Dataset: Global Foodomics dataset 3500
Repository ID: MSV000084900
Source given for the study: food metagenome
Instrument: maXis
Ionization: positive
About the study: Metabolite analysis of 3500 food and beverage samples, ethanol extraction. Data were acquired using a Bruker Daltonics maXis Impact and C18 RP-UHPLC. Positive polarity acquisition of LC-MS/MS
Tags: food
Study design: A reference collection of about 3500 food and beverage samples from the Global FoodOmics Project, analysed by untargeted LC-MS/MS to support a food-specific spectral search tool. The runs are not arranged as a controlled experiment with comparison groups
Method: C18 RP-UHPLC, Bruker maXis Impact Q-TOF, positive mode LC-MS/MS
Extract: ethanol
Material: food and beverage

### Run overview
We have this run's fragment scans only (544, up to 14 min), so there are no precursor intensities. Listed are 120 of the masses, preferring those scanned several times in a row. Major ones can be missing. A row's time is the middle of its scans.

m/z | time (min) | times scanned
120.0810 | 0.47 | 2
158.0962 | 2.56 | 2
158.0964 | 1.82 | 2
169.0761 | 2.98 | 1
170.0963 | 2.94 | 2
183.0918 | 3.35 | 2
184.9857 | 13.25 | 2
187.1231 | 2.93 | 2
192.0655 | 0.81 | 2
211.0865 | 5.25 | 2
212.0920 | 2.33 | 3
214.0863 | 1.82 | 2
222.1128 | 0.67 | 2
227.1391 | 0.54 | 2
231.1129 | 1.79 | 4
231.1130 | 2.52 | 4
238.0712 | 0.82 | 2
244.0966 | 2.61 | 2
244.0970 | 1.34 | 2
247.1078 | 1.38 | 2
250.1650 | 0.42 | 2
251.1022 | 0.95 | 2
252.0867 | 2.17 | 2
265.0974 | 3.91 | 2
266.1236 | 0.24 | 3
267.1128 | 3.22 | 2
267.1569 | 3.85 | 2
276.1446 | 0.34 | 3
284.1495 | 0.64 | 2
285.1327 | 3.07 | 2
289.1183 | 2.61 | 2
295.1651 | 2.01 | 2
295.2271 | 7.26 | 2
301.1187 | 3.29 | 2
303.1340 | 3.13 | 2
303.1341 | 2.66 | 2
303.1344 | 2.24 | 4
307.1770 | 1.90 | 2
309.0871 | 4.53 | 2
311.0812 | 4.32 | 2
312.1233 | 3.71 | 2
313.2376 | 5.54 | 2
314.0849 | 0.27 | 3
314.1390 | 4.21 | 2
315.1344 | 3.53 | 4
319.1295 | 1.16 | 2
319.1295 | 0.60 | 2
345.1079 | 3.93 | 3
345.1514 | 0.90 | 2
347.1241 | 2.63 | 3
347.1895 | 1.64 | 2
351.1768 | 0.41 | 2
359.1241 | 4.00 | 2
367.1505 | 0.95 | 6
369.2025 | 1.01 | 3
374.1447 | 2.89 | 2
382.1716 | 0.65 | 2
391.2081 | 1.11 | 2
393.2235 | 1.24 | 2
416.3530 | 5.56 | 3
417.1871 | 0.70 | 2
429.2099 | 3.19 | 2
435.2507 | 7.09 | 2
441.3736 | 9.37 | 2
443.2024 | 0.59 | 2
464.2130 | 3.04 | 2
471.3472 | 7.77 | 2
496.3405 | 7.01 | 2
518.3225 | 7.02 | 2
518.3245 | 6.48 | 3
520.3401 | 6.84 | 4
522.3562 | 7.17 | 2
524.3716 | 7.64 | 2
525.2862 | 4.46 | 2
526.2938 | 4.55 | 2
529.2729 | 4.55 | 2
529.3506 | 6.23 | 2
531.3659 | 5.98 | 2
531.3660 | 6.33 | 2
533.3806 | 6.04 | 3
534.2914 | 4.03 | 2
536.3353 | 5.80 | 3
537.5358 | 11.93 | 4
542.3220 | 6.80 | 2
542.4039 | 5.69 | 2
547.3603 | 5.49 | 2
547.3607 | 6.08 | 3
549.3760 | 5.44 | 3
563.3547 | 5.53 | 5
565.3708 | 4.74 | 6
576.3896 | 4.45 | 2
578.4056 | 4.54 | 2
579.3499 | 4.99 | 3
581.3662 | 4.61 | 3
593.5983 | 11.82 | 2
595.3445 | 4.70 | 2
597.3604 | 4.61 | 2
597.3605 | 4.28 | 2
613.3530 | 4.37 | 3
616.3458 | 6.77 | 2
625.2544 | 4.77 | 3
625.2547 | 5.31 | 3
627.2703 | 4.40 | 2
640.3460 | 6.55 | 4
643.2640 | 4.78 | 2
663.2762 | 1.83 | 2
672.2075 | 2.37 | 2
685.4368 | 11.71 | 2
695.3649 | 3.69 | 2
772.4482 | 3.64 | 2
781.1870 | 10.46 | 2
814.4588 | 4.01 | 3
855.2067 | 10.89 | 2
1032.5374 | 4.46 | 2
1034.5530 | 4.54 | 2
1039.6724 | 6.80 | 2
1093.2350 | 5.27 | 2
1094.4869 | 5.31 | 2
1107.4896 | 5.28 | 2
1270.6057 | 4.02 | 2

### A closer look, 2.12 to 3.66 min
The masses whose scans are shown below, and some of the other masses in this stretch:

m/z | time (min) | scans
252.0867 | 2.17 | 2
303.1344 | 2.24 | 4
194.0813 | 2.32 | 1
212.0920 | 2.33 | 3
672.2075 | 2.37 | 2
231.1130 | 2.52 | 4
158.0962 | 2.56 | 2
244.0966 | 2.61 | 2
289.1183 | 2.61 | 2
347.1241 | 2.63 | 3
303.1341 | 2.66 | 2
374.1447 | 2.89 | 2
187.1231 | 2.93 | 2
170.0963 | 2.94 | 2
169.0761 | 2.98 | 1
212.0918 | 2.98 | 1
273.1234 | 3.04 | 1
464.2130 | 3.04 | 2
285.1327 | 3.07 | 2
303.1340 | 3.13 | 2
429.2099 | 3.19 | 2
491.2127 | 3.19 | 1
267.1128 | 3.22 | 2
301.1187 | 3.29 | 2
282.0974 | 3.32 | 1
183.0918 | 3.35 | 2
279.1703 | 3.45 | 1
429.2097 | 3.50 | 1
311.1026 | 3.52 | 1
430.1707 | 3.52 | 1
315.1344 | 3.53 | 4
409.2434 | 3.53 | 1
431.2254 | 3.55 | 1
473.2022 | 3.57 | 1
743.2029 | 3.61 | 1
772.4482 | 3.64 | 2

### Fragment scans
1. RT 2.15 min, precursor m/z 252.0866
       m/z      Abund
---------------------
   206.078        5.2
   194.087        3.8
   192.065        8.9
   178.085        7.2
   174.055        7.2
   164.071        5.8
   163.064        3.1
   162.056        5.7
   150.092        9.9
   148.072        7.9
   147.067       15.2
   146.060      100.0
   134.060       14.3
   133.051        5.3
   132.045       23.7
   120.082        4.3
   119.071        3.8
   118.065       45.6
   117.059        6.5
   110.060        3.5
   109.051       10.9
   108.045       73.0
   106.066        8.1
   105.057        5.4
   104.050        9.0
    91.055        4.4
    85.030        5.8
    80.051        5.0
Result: Likely formula C12H13NO5 ([M+H]+, ion C12H14NO5+).
Fragment ions: 104.050 = C7H6N+ | 108.045 = C6H6NO+ | 118.065 = C8H8N+ | 120.082 = C8H10N+ | 132.045 = C8H6NO+ | 134.060 = C8H8NO+ | 146.060 = C9H8NO+ | 147.067 = C9H9NO+• | 150.092 = C9H12NO+ | 162.056 = C9H8NO2+ loss of C3H6O3 | 164.071 = C9H10NO2+ loss of C3H4O3 | 174.055 = C10H8NO2+ loss of C2H6O3 | 192.065 = C10H10NO3+ loss of C2H4O2

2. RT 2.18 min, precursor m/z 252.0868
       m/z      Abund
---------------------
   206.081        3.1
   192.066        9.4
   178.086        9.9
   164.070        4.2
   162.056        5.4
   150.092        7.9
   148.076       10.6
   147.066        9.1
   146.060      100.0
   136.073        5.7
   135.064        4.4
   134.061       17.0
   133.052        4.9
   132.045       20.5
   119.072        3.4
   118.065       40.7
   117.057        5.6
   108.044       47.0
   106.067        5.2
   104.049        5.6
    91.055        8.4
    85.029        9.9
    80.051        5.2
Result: Likely formula C12H13NO5 ([M+H]+, ion C12H14NO5+).
Fragment ions: 85.029 = C4H5O2+ | 91.055 = C7H7+ | 104.049 = C7H6N+ | 108.044 = C6H6NO+ | 118.065 = C8H8N+ | 132.045 = C8H6NO+ | 134.061 = C8H8NO+ | 146.060 = C9H8NO+ | 148.076 = C9H10NO+ | 150.092 = C9H12NO+ | 164.070 = C9H10NO2+ loss of C3H4O3 | 178.086 = C10H12NO2+ loss of C2H2O3 | 192.066 = C10H10NO3+ loss of C2H4O2

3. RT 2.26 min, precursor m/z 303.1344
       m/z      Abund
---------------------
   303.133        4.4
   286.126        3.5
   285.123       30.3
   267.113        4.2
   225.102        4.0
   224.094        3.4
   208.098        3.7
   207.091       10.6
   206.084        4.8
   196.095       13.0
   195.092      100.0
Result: [M+H]+ of C16H18N2O4; best candidate, uncertain: Aspergillspin B, OCC(O)C(O)CC(O)c1nccc2c1[nH]c1ccccc12. Class: Harmala alkaloids.
Fragment ions: 195.092 = C13H11N2+ | 207.091 = C14H11N2+ | 267.113 = C16H15N2O2+ loss of 2 H2O | 285.123 = C16H17N2O3+ loss of H2O | 303.133 = C16H19N2O4+ (precursor)
Candidates for C16H18N2O4 [M+H]+, with the chance of each: Aspergillspin B, OCC(O)C(O)CC(O)c1nccc2c1[nH]c1ccccc12 63% | other 37%

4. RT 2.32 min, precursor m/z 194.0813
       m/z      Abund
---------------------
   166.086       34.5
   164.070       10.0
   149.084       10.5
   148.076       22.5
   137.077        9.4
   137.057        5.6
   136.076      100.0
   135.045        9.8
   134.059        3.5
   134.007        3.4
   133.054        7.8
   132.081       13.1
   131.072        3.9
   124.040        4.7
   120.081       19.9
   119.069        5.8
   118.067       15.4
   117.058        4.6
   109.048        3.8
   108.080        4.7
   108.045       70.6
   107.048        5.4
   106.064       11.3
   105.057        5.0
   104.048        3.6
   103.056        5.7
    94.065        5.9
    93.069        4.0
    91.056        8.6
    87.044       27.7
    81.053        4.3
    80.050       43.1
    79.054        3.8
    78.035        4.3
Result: Ion formula C10H12NO3+; adduct and structure open.
Fragment ions: 78.035 = C5H4N+ | 80.050 = C5H6N+ | 87.044 = C4H7O2+ | 94.065 = C6H8N+ | 108.045 = C6H6NO+ loss of C4H6O2 | 108.080 = C7H10N+ loss of C3H2O3 | 120.081 = C8H10N+ loss of C2H2O3 | 124.040 = C6H6NO2+ loss of C4H6O | 132.081 = C9H10N+ loss of CH2O3 | 135.045 = C8H7O2+ loss of C2H5NO | 136.076 = C8H10NO+ loss of C2H2O2 | 148.076 = C9H10NO+ loss of CH2O2 | 149.084 = C9H11NO+• | 164.070 = C9H10NO2+ loss of CH2O | 166.086 = C9H12NO2+ loss of CO

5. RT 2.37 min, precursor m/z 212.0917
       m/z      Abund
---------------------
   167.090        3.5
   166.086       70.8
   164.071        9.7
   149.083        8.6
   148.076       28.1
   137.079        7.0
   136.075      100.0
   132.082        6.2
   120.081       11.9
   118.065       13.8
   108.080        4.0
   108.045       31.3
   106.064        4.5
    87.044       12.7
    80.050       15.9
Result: Likely formula C10H13NO4 ([M+H]+, ion C10H14NO4+).
Fragment ions: 80.050 = C5H6N+ | 87.044 = C4H7O2+ | 106.064 = C7H8N+ | 108.045 = C6H6NO+ | 118.065 = C8H8N+ loss of C2H6O4 | 120.081 = C8H10N+ loss of C2H4O4 | 132.082 = C9H10N+ loss of CH4O4 | 136.075 = C8H10NO+ loss of C2H4O3 | 148.076 = C9H10NO+ loss of CH2O2 + H2O | 164.071 = C9H10NO2+ loss of CH4O2 | 166.086 = C9H12NO2+ loss of CH2O2
Candidates for C10H13NO4 [M+H]+, with the chance of each: 4-[2-formyl-5-(hydroxymethyl)pyrrol-1-yl]butanoic acid, O=Cc1ccc(CO)n1CCCC(=O)O 33% | 2-[2-formyl-5-(hydroxymethyl)pyrrol-1-yl]butanoic acid, CCC(C(=O)O)n1c(C=O)ccc1CO 4% | other 63%

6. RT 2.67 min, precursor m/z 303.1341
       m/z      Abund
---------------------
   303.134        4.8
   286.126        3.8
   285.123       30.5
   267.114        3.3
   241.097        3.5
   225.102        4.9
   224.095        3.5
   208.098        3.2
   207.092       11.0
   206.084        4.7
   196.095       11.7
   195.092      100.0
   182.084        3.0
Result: [M+H]+ of C16H18N2O4; best candidate, uncertain: Aspergillspin B, OCC(O)C(O)CC(O)c1nccc2c1[nH]c1ccccc12. Class: Harmala alkaloids.
Fragment ions: 195.092 = C13H11N2+ | 207.092 = C14H11N2+ | 225.102 = C14H13N2O+ loss of C2H6O3 | 285.123 = C16H17N2O3+ loss of H2O | 303.134 = C16H19N2O4+ (precursor)
Candidates for C16H18N2O4 [M+H]+, with the chance of each: Aspergillspin B, OCC(O)C(O)CC(O)c1nccc2c1[nH]c1ccccc12 63% | other 37%

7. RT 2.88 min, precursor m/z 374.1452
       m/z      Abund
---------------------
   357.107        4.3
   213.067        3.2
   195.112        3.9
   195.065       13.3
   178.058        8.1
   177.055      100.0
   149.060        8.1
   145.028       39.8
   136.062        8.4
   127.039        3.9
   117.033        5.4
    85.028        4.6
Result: [M+NH4]+ of C16H20O9; a weak lead is COc1cc(C=CC(=O)O)ccc1OC1OC(CO)C(O)C(O)C1O or something close to it. Class: Organooxygen compounds.
Fragment ions: 85.028 = C4H5O2+ | 117.033 = C8H5O+ | 145.028 = C9H5O2+ | 149.060 = C9H9O2+ | 177.055 = C10H9O3+ | 195.065 = C10H11O4+
Candidates for C16H20O9 [M+NH4]+, with the chance of each: COc1cc(C=CC(=O)O)ccc1OC1OC(CO)C(O)C(O)C1O 36% | Feruloyl Hexoside, COc1cc(C=CC(=O)OC2OC(CO)C(O)C(O)C2O)ccc1O 12% | other 52%

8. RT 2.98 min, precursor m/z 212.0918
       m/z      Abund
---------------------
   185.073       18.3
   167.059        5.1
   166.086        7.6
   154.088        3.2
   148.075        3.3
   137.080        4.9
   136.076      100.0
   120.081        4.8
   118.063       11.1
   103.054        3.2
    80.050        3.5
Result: Ion formula C10H14NO4+; adduct and structure open.
Fragment ions: 120.081 = C8H10N+ loss of C2H4O4 | 136.076 = C8H10NO+ loss of C2H4O3 | 166.086 = C9H12NO2+ loss of CH2O2

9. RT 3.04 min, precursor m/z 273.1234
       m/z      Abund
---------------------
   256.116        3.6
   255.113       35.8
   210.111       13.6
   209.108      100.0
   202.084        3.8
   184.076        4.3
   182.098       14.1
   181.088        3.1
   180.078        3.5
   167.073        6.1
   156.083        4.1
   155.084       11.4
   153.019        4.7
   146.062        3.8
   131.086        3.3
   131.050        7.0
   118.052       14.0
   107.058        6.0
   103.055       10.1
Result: Likely formula C15H16N2O3 ([M+H]+, ion C15H17N2O3+). Class: Carboxylic acids and derivatives.
Fragment ions: 103.055 = C8H7+ | 118.052 = C7H6N2+• | 131.050 = C9H7O+ | 184.076 = C12H10NO+ loss of C3H7NO2 | 209.108 = C14H13N2+ loss of CH2O2 + H2O | 255.113 = C15H15N2O2+ loss of H2O

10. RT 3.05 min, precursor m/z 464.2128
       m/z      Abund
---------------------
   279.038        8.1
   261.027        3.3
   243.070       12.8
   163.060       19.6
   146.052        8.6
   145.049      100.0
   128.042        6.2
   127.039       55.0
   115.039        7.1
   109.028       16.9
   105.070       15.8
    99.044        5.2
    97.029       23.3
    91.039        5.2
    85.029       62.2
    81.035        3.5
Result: Ion formula C20H34NO11+; adduct and structure open. Class: Organooxygen compounds.
Fragment ions: 85.029 = C4H5O2+ | 91.039 = C3H7O3+ | 97.029 = C5H5O2+ | 99.044 = C5H7O2+ | 105.070 = C8H9+ | 109.028 = C6H5O2+ | 115.039 = C5H7O3+ | 127.039 = C6H7O3+ | 145.049 = C6H9O4+ | 163.060 = C6H11O5+

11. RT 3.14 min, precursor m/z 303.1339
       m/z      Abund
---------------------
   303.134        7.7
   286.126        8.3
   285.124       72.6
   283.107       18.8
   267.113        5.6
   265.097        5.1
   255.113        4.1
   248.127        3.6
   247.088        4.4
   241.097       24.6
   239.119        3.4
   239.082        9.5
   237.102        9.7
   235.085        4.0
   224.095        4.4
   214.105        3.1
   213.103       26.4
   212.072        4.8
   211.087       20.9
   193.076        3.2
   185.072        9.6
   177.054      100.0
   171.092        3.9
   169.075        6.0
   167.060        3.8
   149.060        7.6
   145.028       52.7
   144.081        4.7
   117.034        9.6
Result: Ion formula C16H19N2O4+; adduct and structure open.
Fragment ions: 117.034 = C8H5O+ | 144.081 = C10H10N+ | 145.028 = C9H5O2+ | 149.060 = C9H9O2+ | 169.075 = C11H9N2+ | 177.054 = C10H9O3+ | 185.072 = C11H9N2O+ | 211.087 = C13H11N2O+ loss of C3H8O3 | 213.103 = C13H13N2O+ loss of C3H6O3 | 237.102 = C15H13N2O+ | 239.082 = C14H11N2O2+ | 241.097 = C14H13N2O2+ loss of C2H6O2 | 255.113 = C15H15N2O2+ loss of CH4O2 | 267.113 = C16H15N2O2+ loss of 2 H2O | 285.124 = C16H17N2O3+ loss of H2O | 303.134 = C16H19N2O4+ (precursor)

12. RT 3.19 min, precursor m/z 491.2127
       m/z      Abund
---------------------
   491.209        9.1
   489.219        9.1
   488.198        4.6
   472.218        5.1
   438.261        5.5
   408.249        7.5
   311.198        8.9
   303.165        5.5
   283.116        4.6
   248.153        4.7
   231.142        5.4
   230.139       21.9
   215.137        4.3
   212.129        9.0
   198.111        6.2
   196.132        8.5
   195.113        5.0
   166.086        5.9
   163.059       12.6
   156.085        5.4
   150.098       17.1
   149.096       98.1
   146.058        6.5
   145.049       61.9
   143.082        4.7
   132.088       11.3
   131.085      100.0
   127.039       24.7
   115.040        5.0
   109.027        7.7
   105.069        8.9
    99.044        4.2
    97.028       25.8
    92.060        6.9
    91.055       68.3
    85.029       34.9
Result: Likely formula C22H34O12 ([M+H]+, ion C22H35O12+).
Fragment ions: 85.029 = C4H5O2+ | 91.055 = C7H7+ | 97.028 = C5H5O2+ | 99.044 = C5H7O2+ | 105.069 = C8H9+ | 127.039 = C6H7O3+ | 131.085 = C10H11+ | 145.049 = C6H9O4+ | 149.096 = C10H13O+ | 163.059 = C6H11O5+ | 491.209 = C22H35O12+ (precursor)

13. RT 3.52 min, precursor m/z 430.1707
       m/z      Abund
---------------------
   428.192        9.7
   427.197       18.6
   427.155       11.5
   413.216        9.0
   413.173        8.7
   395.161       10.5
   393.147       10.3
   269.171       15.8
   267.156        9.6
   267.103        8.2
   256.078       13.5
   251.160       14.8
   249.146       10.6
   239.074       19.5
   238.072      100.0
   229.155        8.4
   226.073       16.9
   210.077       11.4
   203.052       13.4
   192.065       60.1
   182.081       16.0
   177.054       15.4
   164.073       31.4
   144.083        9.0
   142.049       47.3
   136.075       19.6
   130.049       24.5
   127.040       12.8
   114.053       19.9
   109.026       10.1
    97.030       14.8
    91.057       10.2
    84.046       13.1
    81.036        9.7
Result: Best ion formula, uncertain: C19H28NO10+.
Fragment ions: 127.040 = C6H7O3+ | 136.075 = C8H10NO+ | 142.049 = C6H8NO3+ | 177.054 = C10H9O3+ | 182.081 = C9H12NO3+ | 192.065 = C10H10NO3+ | 210.077 = C10H12NO4+ | 238.072 = C11H12NO5+

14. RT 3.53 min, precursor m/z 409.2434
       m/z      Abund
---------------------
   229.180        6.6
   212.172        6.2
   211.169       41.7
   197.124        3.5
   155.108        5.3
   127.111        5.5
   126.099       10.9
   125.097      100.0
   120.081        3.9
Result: Fragments with one fitting formula: 127.111 C8H15O+, 125.097 C8H13O+.

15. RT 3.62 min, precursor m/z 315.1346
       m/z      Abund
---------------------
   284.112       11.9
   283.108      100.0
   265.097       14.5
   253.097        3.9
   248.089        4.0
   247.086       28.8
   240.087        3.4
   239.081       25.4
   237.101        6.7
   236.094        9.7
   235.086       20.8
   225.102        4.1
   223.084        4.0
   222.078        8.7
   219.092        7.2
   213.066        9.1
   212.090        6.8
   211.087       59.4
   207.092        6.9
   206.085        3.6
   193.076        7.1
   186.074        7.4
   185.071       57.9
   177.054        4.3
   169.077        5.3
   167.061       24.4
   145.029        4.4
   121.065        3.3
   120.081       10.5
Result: Likely formula C17H18N2O4 ([M+H]+, ion C17H19N2O4+). Class: Harmala alkaloids.
Fragment ions: 120.081 = C8H10N+ | 145.029 = C9H5O2+ | 167.061 = C11H7N2+ | 169.077 = C11H9N2+ | 177.054 = C10H9O3+ | 185.071 = C11H9N2O+ | 193.076 = C13H9N2+ | 207.092 = C14H11N2+ | 211.087 = C13H11N2O+ | 213.066 = C12H9N2O2+ | 219.092 = C15H11N2+ | 225.102 = C14H13N2O+ loss of C3H6O3 | 235.086 = C15H11N2O+ | 239.081 = C14H11N2O2+ loss of C3H8O2 | 247.086 = C16H11N2O+ | 265.097 = C16H13N2O2+ | 283.108 = C16H15N2O3+ loss of CH4O
Candidates for C17H18N2O4 [M+H]+, with the chance of each: COC(CC(=O)c1nccc2c1[nH]c1ccccc12)C(O)CO (in silico) 13% | other 87%

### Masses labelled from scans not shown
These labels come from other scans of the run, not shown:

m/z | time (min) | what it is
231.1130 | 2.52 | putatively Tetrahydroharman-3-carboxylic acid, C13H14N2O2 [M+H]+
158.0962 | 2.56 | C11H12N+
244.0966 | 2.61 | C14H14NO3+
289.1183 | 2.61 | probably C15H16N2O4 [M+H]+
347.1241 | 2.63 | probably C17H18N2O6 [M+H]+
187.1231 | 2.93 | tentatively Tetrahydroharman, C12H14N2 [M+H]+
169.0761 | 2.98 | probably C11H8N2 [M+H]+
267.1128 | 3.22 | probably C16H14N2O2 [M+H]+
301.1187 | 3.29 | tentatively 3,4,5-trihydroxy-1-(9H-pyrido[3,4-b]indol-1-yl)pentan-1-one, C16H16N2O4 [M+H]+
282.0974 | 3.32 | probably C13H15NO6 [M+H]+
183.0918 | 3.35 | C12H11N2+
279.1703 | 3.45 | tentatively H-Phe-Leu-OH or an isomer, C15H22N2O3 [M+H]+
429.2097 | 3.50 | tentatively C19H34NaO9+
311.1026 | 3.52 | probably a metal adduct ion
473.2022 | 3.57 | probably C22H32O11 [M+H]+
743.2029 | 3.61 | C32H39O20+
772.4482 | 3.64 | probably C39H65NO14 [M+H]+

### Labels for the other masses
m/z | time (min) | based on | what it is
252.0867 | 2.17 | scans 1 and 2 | probably C12H13NO5 [M+H]+
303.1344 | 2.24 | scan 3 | tentatively Aspergillspin B, C16H18N2O4 [M+H]+
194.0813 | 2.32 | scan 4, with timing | probably [M+H-H2O]+ of the molecule that gives 212.0920 (C10H13NO4)
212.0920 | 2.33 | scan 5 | probably C10H13NO4 [M+H]+
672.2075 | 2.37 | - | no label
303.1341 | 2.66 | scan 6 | tentatively Aspergillspin B, C16H18N2O4 [M+H]+
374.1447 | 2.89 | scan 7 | tentatively COc1cc(C=CC(=O)O)ccc1OC1OC(CO)C(O)C(O)C1O or an isomer, C16H20O9 [M+NH4]+
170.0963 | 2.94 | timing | probably [M+H-NH3]+ of the molecule that gives 187.1231 (tentatively Tetrahydroharman)
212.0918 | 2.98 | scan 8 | C10H14NO4+
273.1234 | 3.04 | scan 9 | probably C15H16N2O3 [M+H]+
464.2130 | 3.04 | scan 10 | C20H34NO11+
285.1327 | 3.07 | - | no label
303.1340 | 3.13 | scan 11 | C16H19N2O4+
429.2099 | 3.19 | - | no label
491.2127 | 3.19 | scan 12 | probably C22H34O12 [M+H]+
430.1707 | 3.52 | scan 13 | tentatively C19H28NO10+
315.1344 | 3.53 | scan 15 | probably C17H18N2O4 [M+H]+
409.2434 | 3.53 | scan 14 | no label
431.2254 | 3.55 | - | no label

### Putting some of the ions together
- At 2.33 min, 2 masses probably come from one molecule, C10H13NO4: 212.0920 [M+H]+ and 194.0813 [M+H-H2O]+.
- At 2.93 min, 2 masses probably come from one molecule, tentatively Tetrahydroharman (C12H14N2): 187.1231 [M+H]+ and 170.0963 [M+H-NH3]+.